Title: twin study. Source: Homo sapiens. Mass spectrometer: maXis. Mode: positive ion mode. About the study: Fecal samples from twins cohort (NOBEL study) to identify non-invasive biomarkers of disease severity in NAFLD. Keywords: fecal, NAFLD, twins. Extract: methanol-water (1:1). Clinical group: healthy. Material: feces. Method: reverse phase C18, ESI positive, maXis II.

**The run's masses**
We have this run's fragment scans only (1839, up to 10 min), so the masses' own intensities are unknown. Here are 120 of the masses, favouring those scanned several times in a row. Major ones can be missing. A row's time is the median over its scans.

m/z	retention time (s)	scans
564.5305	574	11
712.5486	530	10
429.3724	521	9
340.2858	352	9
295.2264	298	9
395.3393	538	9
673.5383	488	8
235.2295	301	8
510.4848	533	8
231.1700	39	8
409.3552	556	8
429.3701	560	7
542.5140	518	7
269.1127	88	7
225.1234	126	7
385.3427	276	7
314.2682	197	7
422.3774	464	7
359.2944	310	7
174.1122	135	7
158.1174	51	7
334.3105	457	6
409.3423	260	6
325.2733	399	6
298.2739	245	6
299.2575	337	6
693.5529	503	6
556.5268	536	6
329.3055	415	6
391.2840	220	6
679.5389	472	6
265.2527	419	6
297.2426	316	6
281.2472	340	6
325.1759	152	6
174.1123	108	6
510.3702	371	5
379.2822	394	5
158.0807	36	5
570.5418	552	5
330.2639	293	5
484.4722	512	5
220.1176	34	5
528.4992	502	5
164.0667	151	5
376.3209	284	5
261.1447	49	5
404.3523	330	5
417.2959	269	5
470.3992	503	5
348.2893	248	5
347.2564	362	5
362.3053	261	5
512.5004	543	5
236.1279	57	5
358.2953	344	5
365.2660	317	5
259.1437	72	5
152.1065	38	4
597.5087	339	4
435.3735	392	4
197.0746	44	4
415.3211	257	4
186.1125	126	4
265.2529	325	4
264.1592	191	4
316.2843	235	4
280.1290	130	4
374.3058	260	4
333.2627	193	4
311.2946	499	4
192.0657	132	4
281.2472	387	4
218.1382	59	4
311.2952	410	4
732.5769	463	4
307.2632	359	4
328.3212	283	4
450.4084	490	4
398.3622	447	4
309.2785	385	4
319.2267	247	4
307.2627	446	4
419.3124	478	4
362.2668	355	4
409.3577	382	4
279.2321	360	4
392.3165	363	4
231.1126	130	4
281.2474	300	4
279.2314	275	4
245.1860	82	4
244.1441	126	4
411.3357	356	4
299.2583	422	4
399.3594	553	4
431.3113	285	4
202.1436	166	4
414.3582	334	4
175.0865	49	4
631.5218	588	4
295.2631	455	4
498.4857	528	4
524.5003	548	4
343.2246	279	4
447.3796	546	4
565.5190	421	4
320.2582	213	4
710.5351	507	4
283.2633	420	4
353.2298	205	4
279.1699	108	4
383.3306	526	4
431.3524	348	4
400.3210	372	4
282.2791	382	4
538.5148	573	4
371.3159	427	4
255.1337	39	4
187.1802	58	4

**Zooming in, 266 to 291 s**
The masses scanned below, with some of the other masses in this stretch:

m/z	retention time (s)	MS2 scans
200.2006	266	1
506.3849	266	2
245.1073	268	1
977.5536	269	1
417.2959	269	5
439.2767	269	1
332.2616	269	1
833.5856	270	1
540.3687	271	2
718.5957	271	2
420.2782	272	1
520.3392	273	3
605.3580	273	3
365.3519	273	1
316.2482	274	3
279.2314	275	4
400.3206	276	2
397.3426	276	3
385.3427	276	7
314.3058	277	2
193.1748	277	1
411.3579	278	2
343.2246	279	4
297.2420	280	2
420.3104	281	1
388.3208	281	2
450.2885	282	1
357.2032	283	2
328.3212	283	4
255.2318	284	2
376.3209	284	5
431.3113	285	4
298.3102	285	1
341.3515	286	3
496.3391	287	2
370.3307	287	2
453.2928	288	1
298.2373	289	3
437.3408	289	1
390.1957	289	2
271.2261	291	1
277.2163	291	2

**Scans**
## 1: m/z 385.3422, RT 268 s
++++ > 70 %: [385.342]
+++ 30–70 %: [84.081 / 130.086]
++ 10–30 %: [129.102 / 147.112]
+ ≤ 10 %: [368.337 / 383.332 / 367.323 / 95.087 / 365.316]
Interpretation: Formula C22H44N2O3, ion [M+H]+. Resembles Lys-C16:0 (CCCCCCCCCCCCCCCC(=O)NC(CCCCN)C(=O)O) but not peak for peak; possibly an isomer. Alternative with the same formula: CCCCCCCCCCCCCCCC(=O)NCCCCC(N)C(=O)O. Belongs to Carboxylic acids and derivatives.
Annotated peaks: m/z 84.081 C5H10N+; m/z 129.102 C6H13N2O+; m/z 130.086 C6H12NO2+; m/z 147.112 C6H15N2O2+; m/z 385.342 C22H45N2O3+ precursor

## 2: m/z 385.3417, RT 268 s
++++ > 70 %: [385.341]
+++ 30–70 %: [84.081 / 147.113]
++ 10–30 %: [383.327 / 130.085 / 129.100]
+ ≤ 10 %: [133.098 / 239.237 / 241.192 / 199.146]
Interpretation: [M+H]+ of C22H44N2O3; a weak lead is 2-amino-6-(hexadecanoylamino)hexanoic acid, CCCCCCCCCCCCCCCC(=O)NCCCCC(N)C(=O)O or something close to it.

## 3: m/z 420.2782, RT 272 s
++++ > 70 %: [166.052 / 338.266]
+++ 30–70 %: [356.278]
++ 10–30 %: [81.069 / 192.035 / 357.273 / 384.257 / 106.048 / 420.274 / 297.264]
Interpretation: Best ion formula, uncertain: C21H42NO5S+. Estimated probability 0.80. Class: Carboxylic acids and derivatives.
Annotated peaks: m/z 81.069 C6H9+; m/z 166.052 C5H12NO3S+; m/z 338.266 C20H36NO3+; m/z 356.278 C20H38NO4+ (loss of CH4OS); m/z 384.257 C21H38NO3S+ (loss of 2 H2O); m/z 420.274 C21H42NO5S+ precursor
Structure candidates for C21H41NO5S [M+H]+, most likely first: CCCCCCCCCCCCCCC(O)C(=O)NC(CCS(C)=O)C(=O)O (in silico), p=0.09; CCCCCCCCCCCCCC(O)CC(=O)NC(CCS(C)=O)C(=O)O (in silico), p=0.08; none of these, p=0.83

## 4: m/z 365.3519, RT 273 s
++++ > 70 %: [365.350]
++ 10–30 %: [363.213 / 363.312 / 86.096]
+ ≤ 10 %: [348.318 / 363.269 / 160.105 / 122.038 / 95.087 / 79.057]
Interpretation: Best ion formula, uncertain: C23H45N2O+. A better scan would help confirm this.

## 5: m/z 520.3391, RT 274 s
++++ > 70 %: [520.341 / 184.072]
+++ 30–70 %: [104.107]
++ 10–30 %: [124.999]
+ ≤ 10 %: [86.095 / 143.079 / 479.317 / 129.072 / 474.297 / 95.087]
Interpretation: Level 3: LPC 18:2 | C26H50NO7P | [M+H]+.
Annotated peaks: m/z 86.095 C5H12N+; m/z 104.107 C5H14NO+; m/z 124.999 C2H6O4P+; m/z 184.072 C5H15NO4P+; m/z 474.297 C24H45NO6P+ (loss of C2H6O); m/z 520.341 C26H51NO7P+ precursor

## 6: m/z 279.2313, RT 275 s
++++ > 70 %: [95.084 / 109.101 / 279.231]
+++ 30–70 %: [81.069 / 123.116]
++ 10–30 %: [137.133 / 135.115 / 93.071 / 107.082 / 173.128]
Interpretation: Probably FA 18:3, C18H30O2, as [M+H]+. Estimated probability 0.79.
Annotated peaks: m/z 81.069 C6H9+ (loss of C12H22O2); m/z 93.071 C7H9+ (loss of C11H22O2); m/z 95.084 C7H11+ (loss of C11H20O2); m/z 109.101 C8H13+ (loss of C10H18O2); m/z 123.116 C9H15+ (loss of C9H16O2); m/z 137.133 C10H17+ (loss of C8H14O2); m/z 279.231 C18H31O2+ precursor

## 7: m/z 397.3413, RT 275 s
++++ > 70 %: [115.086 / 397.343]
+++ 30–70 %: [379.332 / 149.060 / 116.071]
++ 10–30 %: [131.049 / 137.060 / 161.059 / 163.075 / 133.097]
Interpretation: Ion C23H45N2O3+, likely [M+H]+ of C23H44N2O3; structure open. Estimated probability 0.83. Class: Carboxylic acids and derivatives.
Annotated peaks: m/z 115.086 C5H11N2O+; m/z 116.071 C5H10NO2+; m/z 131.049 C9H7O+; m/z 133.097 C5H13N2O2+; m/z 137.060 C8H9O2+; m/z 149.060 C9H9O2+; m/z 161.059 C10H9O2+; m/z 163.075 C10H11O2+; m/z 379.332 C23H43N2O2+ (loss of H2O); m/z 397.343 C23H45N2O3+ precursor

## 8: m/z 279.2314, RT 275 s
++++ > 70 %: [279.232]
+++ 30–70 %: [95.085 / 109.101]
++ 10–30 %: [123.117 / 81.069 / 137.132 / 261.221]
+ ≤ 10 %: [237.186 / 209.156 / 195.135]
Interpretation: Probably FA 18:3, C18H30O2, as [M+H]+. Estimated probability 0.80.
Annotated peaks: m/z 81.069 C6H9+ (loss of C12H22O2); m/z 95.085 C7H11+ (loss of C11H20O2); m/z 109.101 C8H13+ (loss of C10H18O2); m/z 123.117 C9H15+ (loss of C9H16O2); m/z 137.132 C10H17+ (loss of C8H14O2); m/z 261.221 C18H29O+ (loss of H2O); m/z 279.232 C18H31O2+ precursor

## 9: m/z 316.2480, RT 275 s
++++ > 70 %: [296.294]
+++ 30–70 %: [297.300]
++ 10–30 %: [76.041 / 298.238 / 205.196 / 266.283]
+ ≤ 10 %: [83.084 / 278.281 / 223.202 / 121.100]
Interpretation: Ion formula C17H34NO4+; adduct and structure open. Some main peaks are unassigned, so the spectrum may be mixed.

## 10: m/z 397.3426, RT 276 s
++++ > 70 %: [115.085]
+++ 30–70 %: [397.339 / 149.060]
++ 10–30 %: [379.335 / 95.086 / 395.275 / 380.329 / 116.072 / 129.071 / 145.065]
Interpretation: Best ion formula, uncertain: C23H45N2O3+. Estimated probability 0.74. Class: Carboxylic acids and derivatives.
Annotated peaks: m/z 95.086 C7H11+; m/z 115.085 C5H11N2O+; m/z 129.071 C10H9+; m/z 145.065 C10H9O+; m/z 149.060 C9H9O2+; m/z 397.339 C23H45N2O3+ precursor

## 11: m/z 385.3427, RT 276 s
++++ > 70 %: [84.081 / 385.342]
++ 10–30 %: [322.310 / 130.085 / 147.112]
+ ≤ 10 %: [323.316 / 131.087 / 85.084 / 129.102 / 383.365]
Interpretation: Ion C22H45N2O3+, likely [M+H]+ of C22H44N2O3; structure open. Estimated probability 0.96. Class: Carboxylic acids and derivatives.
Annotated peaks: m/z 84.081 C5H10N+; m/z 130.085 C6H12NO2+; m/z 147.112 C6H15N2O2+; m/z 322.310 C21H40NO+ (loss of CH5NO2); m/z 385.342 C22H45N2O3+ precursor
Structure candidates for C22H44N2O3 [M+H]+, most likely first: 2-amino-6-(hexadecanoylamino)hexanoic acid, CCCCCCCCCCCCCCCC(=O)NCCCCC(N)C(=O)O, p=0.18; Lys-C16:0, CCCCCCCCCCCCCCCC(=O)NC(CCCCN)C(=O)O, p=0.12; none of these, p=0.70

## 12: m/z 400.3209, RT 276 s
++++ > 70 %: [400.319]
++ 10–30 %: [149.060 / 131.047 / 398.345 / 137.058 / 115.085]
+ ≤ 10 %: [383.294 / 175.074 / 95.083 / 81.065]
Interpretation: Mass differences fit NH3 to 383.294. Low-mass fragments fit 115.085 C5H11N2O+.

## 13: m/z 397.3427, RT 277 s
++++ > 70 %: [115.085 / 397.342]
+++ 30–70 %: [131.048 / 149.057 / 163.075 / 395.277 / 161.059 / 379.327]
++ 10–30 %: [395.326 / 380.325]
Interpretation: Best ion formula, uncertain: C23H45N2O3+. A better scan would help confirm this.

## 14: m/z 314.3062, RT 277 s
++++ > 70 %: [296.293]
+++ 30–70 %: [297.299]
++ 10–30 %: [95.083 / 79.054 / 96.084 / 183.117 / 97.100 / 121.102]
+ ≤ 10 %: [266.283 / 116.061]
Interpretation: Ion C19H40NO2+, likely [M+H]+ of C19H39NO2; structure open. Estimated probability 0.82.
Annotated peaks: m/z 79.054 C6H7+; m/z 266.283 C18H36N+ (loss of CH4O2); m/z 296.293 C19H38NO+ (loss of H2O)

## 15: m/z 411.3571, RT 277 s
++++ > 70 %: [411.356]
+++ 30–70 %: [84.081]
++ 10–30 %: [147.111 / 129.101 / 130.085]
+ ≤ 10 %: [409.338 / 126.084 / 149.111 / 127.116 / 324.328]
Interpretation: Ion C24H47N2O3+, likely [M+H]+ of C24H46N2O3; structure open. Estimated probability 0.87. Class: Carboxylic acids and derivatives.
Annotated peaks: m/z 84.081 C5H10N+; m/z 129.101 C6H13N2O+; m/z 130.085 C6H12NO2+; m/z 324.328 C21H42NO+ (loss of C3H5NO2); m/z 411.356 C24H47N2O3+ precursor

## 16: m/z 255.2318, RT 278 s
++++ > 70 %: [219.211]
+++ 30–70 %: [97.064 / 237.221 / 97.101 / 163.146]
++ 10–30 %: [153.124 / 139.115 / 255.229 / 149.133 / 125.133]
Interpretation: Ion formula C16H31O2+; adduct and structure open. Estimated probability 1.00.
Annotated peaks: m/z 97.064 C6H9O+ (loss of C10H22O); m/z 97.101 C7H13+ (loss of C9H18O2); m/z 125.133 C9H17+ (loss of C7H14O2); m/z 219.211 C16H27+ (loss of 2 H2O); m/z 237.221 C16H29O+ (loss of H2O); m/z 255.229 C16H31O2+ precursor

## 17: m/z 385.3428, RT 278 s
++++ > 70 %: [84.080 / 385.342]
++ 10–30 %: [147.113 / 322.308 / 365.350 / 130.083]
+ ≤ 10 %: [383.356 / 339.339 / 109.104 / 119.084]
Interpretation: [M+H]+ of C22H44N2O3; a weak lead is Lys-C16:0, CCCCCCCCCCCCCCCC(=O)NC(CCCCN)C(=O)O or something close to it. Estimated probability 0.58. Class: Carboxylic acids and derivatives.
Annotated peaks: m/z 84.080 C5H10N+; m/z 119.084 C9H11+; m/z 147.113 C6H15N2O2+; m/z 322.308 C21H40NO+ (loss of CH5NO2); m/z 385.342 C22H45N2O3+ precursor
Structure candidates for C22H44N2O3 [M+H]+, most likely first: Lys-C16:0, CCCCCCCCCCCCCCCC(=O)NC(CCCCN)C(=O)O, p=0.15; 2-amino-6-(hexadecanoylamino)hexanoic acid, CCCCCCCCCCCCCCCC(=O)NCCCCC(N)C(=O)O, p=0.04; none of these, p=0.81

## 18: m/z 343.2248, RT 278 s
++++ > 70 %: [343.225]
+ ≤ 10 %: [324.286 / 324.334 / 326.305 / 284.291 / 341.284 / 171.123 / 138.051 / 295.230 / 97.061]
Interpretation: Best ion formula, uncertain: C20H32NaO3+. A better scan would help confirm this.

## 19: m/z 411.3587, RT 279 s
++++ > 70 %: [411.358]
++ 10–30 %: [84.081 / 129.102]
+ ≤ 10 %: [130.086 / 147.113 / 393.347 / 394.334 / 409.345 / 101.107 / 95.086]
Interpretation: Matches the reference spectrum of FA 18:1 amide of lysine: C24H46N2O3, ion [M+H]+. Belongs to N-acyl amide.
Annotated peaks: m/z 84.081 C5H10N+; m/z 95.086 C7H11+; m/z 101.107 C5H13N2+; m/z 129.102 C6H13N2O+; m/z 130.086 C6H12NO2+; m/z 147.113 C6H15N2O2+; m/z 393.347 C24H45N2O2+ (loss of H2O); m/z 411.358 C24H47N2O3+ precursor

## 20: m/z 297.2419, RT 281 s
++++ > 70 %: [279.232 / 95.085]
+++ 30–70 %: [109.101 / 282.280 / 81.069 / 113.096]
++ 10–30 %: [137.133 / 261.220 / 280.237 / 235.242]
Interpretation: Ion formula C18H33O3+; adduct and structure open. Estimated probability 1.00.
Annotated peaks: m/z 81.069 C6H9+; m/z 95.085 C7H11+; m/z 109.101 C8H13+ (loss of C10H20O3); m/z 113.096 C7H13O+ (loss of C11H20O2); m/z 137.133 C10H17+ (loss of C8H16O3); m/z 235.242 C17H31+ (loss of CH2O3); m/z 261.220 C18H29O+ (loss of 2 H2O); m/z 279.232 C18H31O2+ (loss of H2O)

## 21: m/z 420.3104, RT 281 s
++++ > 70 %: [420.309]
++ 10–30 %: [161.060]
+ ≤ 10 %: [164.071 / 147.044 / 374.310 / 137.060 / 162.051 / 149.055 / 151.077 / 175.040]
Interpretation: Best ion formula, uncertain: C25H42NO4+.

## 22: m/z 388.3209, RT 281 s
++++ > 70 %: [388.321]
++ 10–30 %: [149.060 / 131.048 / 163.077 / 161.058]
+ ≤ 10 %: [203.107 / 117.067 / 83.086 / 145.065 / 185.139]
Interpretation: Ion formula C25H42NO2+; adduct and structure open. Estimated probability 0.98.
Annotated peaks: m/z 83.086 C6H11+; m/z 131.048 C9H7O+; m/z 145.065 C10H9O+; m/z 149.060 C9H9O2+; m/z 203.107 C13H15O2+ (loss of C12H27N); m/z 388.321 C25H42NO2+ precursor

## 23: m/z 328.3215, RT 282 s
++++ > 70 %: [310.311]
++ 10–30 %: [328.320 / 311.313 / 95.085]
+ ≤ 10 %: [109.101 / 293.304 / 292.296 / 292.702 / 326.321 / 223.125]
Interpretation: Ion C20H42NO2+, likely [M+H]+ of C20H41NO2; structure open. Estimated probability 0.80.
Annotated peaks: m/z 95.085 C7H11+; m/z 109.101 C8H13+; m/z 310.311 C20H40NO+ (loss of H2O); m/z 328.320 C20H42NO2+ precursor

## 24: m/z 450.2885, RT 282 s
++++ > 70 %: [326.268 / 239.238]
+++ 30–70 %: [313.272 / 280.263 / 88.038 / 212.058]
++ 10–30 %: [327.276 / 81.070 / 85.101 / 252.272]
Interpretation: Best ion formula, uncertain: C22H44NO6S+. Estimated probability 0.62.
Annotated peaks: m/z 81.070 C6H9+; m/z 85.101 C6H13+; m/z 88.038 C3H6NO2+; m/z 212.058 C6H14NO5S+; m/z 280.263 C18H34NO+ (loss of C4H10O5S); m/z 313.272 C19H37O3+ (loss of C3H7NO3S); m/z 326.268 C19H36NO3+ (loss of C3H8O3S)

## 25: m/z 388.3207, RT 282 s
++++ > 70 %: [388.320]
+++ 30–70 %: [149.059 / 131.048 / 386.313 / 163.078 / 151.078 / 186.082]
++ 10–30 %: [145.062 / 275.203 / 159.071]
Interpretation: Best ion formula, uncertain: C25H42NO2+. Some main peaks are unassigned, so the spectrum may be mixed.

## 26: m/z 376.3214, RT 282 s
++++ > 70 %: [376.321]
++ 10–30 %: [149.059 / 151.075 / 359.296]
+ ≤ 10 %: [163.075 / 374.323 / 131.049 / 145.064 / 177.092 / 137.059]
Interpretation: Ion formula C24H42NO2+; adduct and structure open. Estimated probability 1.00. Class: Carboxylic acids and derivatives.
Annotated peaks: m/z 131.049 C9H7O+; m/z 137.059 C8H9O2+; m/z 145.064 C10H9O+; m/z 149.059 C9H9O2+; m/z 151.075 C9H11O2+; m/z 163.075 C10H11O2+; m/z 177.092 C11H13O2+ (loss of C13H29N); m/z 359.296 C24H39O2+ (loss of NH3); m/z 376.321 C24H42NO2+ precursor

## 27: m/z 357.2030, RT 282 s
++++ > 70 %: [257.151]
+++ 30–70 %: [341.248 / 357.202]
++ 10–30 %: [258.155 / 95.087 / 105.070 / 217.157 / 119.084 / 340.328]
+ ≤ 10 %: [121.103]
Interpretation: Ion C20H30NaO4+, likely [M+Na]+ of C20H30O4; structure open. Estimated probability 0.76.
Annotated peaks: m/z 105.070 C8H9+; m/z 217.157 C15H21O+ (loss of C5H9NaO3); m/z 257.151 C15H22NaO2+ (loss of C5H8O2); m/z 357.202 C20H30NaO4+ precursor

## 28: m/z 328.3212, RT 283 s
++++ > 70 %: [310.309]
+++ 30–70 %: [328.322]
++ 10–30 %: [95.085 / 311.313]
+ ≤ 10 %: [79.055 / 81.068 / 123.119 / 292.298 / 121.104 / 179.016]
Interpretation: Ion C20H42NO2+, likely [M+H]+ of C20H41NO2; structure open. Estimated probability 0.76.
Annotated peaks: m/z 79.055 C6H7+; m/z 95.085 C7H11+; m/z 292.298 C20H38N+ (loss of 2 H2O); m/z 310.309 C20H40NO+ (loss of H2O); m/z 328.322 C20H42NO2+ precursor

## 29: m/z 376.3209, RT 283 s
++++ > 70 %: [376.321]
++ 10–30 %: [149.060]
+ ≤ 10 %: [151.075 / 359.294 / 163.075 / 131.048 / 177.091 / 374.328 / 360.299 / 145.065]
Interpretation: Ion formula C24H42NO2+; adduct and structure open. Estimated probability 1.00. Class: Carboxylic acids and derivatives.
Annotated peaks: m/z 131.048 C9H7O+; m/z 145.065 C10H9O+; m/z 149.060 C9H9O2+; m/z 151.075 C9H11O2+; m/z 163.075 C10H11O2+; m/z 177.091 C11H13O2+ (loss of C13H29N); m/z 359.294 C24H39O2+ (loss of NH3); m/z 376.321 C24H42NO2+ precursor

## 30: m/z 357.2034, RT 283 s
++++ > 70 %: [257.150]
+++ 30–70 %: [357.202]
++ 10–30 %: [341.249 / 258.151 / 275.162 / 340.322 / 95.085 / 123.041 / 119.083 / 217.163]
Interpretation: Best ion formula, uncertain: C20H30NaO4+. Estimated probability 0.80.
Annotated peaks: m/z 95.085 C7H11+; m/z 123.041 C5H8NaO2+; m/z 257.150 C15H22NaO2+ (loss of C5H8O2); m/z 357.202 C20H30NaO4+ precursor

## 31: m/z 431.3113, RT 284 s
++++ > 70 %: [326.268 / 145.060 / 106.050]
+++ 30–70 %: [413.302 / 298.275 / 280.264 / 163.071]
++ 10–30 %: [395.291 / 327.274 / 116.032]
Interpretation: Ion C22H43N2O6+, likely [M+H]+ of C22H42N2O6; structure open. Estimated probability 0.99. Class: Carboxylic acids and derivatives.
Annotated peaks: m/z 106.050 C3H8NO3+; m/z 145.060 C5H9N2O3+; m/z 163.071 C5H11N2O4+; m/z 280.264 C18H34NO+ (loss of C4H9NO5); m/z 298.275 C18H36NO2+ (loss of C4H7NO4); m/z 326.268 C19H36NO3+ (loss of C3H7NO3); m/z 395.291 C22H39N2O4+ (loss of 2 H2O); m/z 413.302 C22H41N2O5+ (loss of H2O)
Structure candidates for C22H42N2O6 [M+H]+, most likely first: N-3-hydroxy-13-methyl-hexadecanoyl glycyl-serine, CC(C)CCCCCCCCCCCC(O)CC(=O)NCC(=O)NC(CO)C(=O)O, p=0.46; CCCCCCCCCCCCCCC(O)CC(=O)NCC(=O)NC(CO)C(=O)O (in silico), p=0.04; none of these, p=0.50

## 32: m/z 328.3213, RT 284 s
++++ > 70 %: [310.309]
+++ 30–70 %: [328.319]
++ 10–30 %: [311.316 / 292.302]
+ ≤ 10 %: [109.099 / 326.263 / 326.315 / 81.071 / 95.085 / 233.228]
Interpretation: Ion C20H42NO2+, likely [M+H]+ of C20H41NO2; structure open. Estimated probability 0.76.
Annotated peaks: m/z 81.071 C6H9+; m/z 95.085 C7H11+; m/z 310.309 C20H40NO+ (loss of H2O); m/z 328.319 C20H42NO2+ precursor

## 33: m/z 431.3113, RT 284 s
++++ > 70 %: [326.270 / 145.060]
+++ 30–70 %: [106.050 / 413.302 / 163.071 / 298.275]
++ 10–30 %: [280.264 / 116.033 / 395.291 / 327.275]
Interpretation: Ion C22H43N2O6+, likely [M+H]+ of C22H42N2O6; structure open. Estimated probability 0.99. Class: Carboxylic acids and derivatives.
Annotated peaks: m/z 106.050 C3H8NO3+; m/z 116.033 C4H6NO3+; m/z 145.060 C5H9N2O3+; m/z 163.071 C5H11N2O4+; m/z 280.264 C18H34NO+ (loss of C4H9NO5); m/z 298.275 C18H36NO2+ (loss of C4H7NO4); m/z 326.270 C19H36NO3+ (loss of C3H7NO3); m/z 395.291 C22H39N2O4+ (loss of 2 H2O); m/z 413.302 C22H41N2O5+ (loss of H2O)
Structure candidates for C22H42N2O6 [M+H]+, most likely first: N-3-hydroxy-13-methyl-hexadecanoyl glycyl-serine, CC(C)CCCCCCCCCCCC(O)CC(=O)NCC(=O)NC(CO)C(=O)O, p=0.46; CCCCCCCCCCCCCCC(O)CC(=O)NCC(=O)NC(CO)C(=O)O (in silico), p=0.04; none of these, p=0.50

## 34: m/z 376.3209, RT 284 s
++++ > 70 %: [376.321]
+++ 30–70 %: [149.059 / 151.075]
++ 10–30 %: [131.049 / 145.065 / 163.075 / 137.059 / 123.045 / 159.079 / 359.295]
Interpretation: Ion formula C24H42NO2+; adduct and structure open. Estimated probability 1.00. Class: Carboxylic acids and derivatives.
Annotated peaks: m/z 123.045 C7H7O2+; m/z 131.049 C9H7O+; m/z 137.059 C8H9O2+; m/z 145.065 C10H9O+; m/z 149.059 C9H9O2+; m/z 151.075 C9H11O2+; m/z 159.079 C11H11O+; m/z 163.075 C10H11O2+; m/z 359.295 C24H39O2+ (loss of NH3); m/z 376.321 C24H42NO2+ precursor

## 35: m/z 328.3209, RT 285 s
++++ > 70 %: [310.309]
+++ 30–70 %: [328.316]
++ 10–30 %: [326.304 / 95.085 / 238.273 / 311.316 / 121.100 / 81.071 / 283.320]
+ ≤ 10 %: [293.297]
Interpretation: Ion C20H42NO2+, likely [M+H]+ of C20H41NO2; structure open. Estimated probability 0.92.
Annotated peaks: m/z 95.085 C7H11+; m/z 310.309 C20H40NO+ (loss of H2O); m/z 328.316 C20H42NO2+ precursor

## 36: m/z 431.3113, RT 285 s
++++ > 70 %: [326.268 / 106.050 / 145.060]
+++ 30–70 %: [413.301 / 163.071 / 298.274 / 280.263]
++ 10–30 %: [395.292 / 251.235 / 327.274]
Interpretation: Ion C22H43N2O6+, likely [M+H]+ of C22H42N2O6; structure open. Estimated probability 0.99. Class: Carboxylic acids and derivatives.
Annotated peaks: m/z 106.050 C3H8NO3+; m/z 145.060 C5H9N2O3+; m/z 163.071 C5H11N2O4+; m/z 251.235 C17H31O+ (loss of C5H12N2O5); m/z 280.263 C18H34NO+ (loss of C4H9NO5); m/z 298.274 C18H36NO2+ (loss of C4H7NO4); m/z 326.268 C19H36NO3+ (loss of C3H7NO3); m/z 395.292 C22H39N2O4+ (loss of 2 H2O); m/z 413.301 C22H41N2O5+ (loss of H2O)
Structure candidates for C22H42N2O6 [M+H]+, most likely first: N-3-hydroxy-13-methyl-hexadecanoyl glycyl-serine, CC(C)CCCCCCCCCCCC(O)CC(=O)NCC(=O)NC(CO)C(=O)O, p=0.46; CCCCCCCCCCCCCCC(O)CC(=O)NCC(=O)NC(CO)C(=O)O (in silico), p=0.04; none of these, p=0.50

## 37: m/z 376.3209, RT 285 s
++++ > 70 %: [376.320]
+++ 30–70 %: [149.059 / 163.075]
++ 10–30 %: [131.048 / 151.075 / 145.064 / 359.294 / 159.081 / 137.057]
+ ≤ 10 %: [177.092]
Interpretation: Ion formula C24H42NO2+; adduct and structure open. Estimated probability 1.00. Class: Carboxylic acids and derivatives.
Annotated peaks: m/z 131.048 C9H7O+; m/z 145.064 C10H9O+; m/z 149.059 C9H9O2+; m/z 151.075 C9H11O2+; m/z 159.081 C11H11O+; m/z 163.075 C10H11O2+; m/z 359.294 C24H39O2+ (loss of NH3); m/z 376.320 C24H42NO2+ precursor

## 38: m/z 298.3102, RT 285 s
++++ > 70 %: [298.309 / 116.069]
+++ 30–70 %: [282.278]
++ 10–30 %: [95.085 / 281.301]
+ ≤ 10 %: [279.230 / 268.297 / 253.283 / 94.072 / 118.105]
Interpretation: Best ion formula, uncertain: C19H40NO+.

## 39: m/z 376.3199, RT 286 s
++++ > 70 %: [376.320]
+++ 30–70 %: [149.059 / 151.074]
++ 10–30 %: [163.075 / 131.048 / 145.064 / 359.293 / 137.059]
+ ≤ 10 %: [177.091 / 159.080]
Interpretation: Ion formula C24H42NO2+; adduct and structure open. Estimated probability 1.00. Class: Carboxylic acids and derivatives.
Annotated peaks: m/z 131.048 C9H7O+; m/z 137.059 C8H9O2+; m/z 145.064 C10H9O+; m/z 149.059 C9H9O2+; m/z 151.074 C9H11O2+; m/z 159.080 C11H11O+; m/z 163.075 C10H11O2+; m/z 177.091 C11H13O2+ (loss of C13H29N); m/z 359.293 C24H39O2+ (loss of NH3); m/z 376.320 C24H42NO2+ precursor

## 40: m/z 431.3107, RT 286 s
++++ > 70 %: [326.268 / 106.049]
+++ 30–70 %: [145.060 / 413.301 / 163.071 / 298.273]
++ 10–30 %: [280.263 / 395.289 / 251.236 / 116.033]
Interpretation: Ion C22H43N2O6+, likely [M+H]+ of C22H42N2O6; structure open. Estimated probability 0.99. Class: Carboxylic acids and derivatives.
Annotated peaks: m/z 106.049 C3H8NO3+; m/z 116.033 C4H6NO3+; m/z 145.060 C5H9N2O3+; m/z 163.071 C5H11N2O4+; m/z 251.236 C17H31O+ (loss of C5H12N2O5); m/z 280.263 C18H34NO+ (loss of C4H9NO5); m/z 298.273 C18H36NO2+ (loss of C4H7NO4); m/z 326.268 C19H36NO3+ (loss of C3H7NO3); m/z 395.289 C22H39N2O4+ (loss of 2 H2O); m/z 413.301 C22H41N2O5+ (loss of H2O)
Structure candidates for C22H42N2O6 [M+H]+, most likely first: N-3-hydroxy-13-methyl-hexadecanoyl glycyl-serine, CC(C)CCCCCCCCCCCC(O)CC(=O)NCC(=O)NC(CO)C(=O)O, p=0.46; CCCCCCCCCCCCCCC(O)CC(=O)NCC(=O)NC(CO)C(=O)O (in silico), p=0.04; none of these, p=0.50

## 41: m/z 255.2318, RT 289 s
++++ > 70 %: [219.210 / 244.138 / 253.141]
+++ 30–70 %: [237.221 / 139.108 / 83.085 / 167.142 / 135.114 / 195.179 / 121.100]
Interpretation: Ion formula C16H31O2+; adduct and structure open. A better scan would help confirm this. Some main peaks are unassigned, so the spectrum may be mixed.

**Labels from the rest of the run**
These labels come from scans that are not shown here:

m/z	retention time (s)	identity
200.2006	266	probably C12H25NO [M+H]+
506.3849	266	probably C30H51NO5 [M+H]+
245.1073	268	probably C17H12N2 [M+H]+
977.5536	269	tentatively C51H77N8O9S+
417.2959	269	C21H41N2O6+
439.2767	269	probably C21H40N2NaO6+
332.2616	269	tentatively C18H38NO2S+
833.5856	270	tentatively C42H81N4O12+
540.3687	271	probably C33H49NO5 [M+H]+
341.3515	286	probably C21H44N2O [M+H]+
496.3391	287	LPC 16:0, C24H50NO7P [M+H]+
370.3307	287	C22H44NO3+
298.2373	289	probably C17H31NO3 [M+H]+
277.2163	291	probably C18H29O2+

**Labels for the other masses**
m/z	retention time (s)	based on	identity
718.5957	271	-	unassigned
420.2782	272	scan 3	tentatively C21H42NO5S+
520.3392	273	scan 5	LPC 18:2, C26H50NO7P [M+H]+
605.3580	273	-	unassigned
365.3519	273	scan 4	tentatively C23H45N2O+
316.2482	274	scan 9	probably C17H34NO4+ (the spectrum may be mixed)
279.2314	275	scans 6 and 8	likely FA 18:3, C18H30O2 [M+H]+
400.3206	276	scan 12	unassigned
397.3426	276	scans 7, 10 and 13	probably C23H44N2O3 [M+H]+
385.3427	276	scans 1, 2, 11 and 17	tentatively Lys-C16:0 or an isomer, C22H44N2O3 [M+H]+
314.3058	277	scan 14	probably C19H39NO2 [M+H]+
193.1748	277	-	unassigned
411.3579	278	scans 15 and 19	putatively FA 18:1 amide of lysine, C24H46N2O3 [M+H]+
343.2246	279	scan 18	tentatively C20H32NaO3+
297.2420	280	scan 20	C18H33O3+
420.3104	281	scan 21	tentatively C25H42NO4+
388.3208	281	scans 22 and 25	C25H42NO2+
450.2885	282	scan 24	tentatively C22H44NO6S+
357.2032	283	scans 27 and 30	probably C20H30O4 [M+Na]+
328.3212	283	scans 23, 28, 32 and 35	probably C20H41NO2 [M+H]+
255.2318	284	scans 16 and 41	C16H31O2+
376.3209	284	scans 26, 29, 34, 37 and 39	C24H42NO2+
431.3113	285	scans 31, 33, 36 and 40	probably C22H42N2O6 [M+H]+
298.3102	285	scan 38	tentatively C19H40NO+
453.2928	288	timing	probably [M+Na]+ of the molecule that gives 431.3113 (C22H42N2O6)
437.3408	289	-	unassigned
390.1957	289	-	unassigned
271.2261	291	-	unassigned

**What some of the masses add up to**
- At 285 s, 2 masses probably come from one molecule, C22H42N2O6: 431.3113 [M+H]+ and 453.2928 [M+Na]+.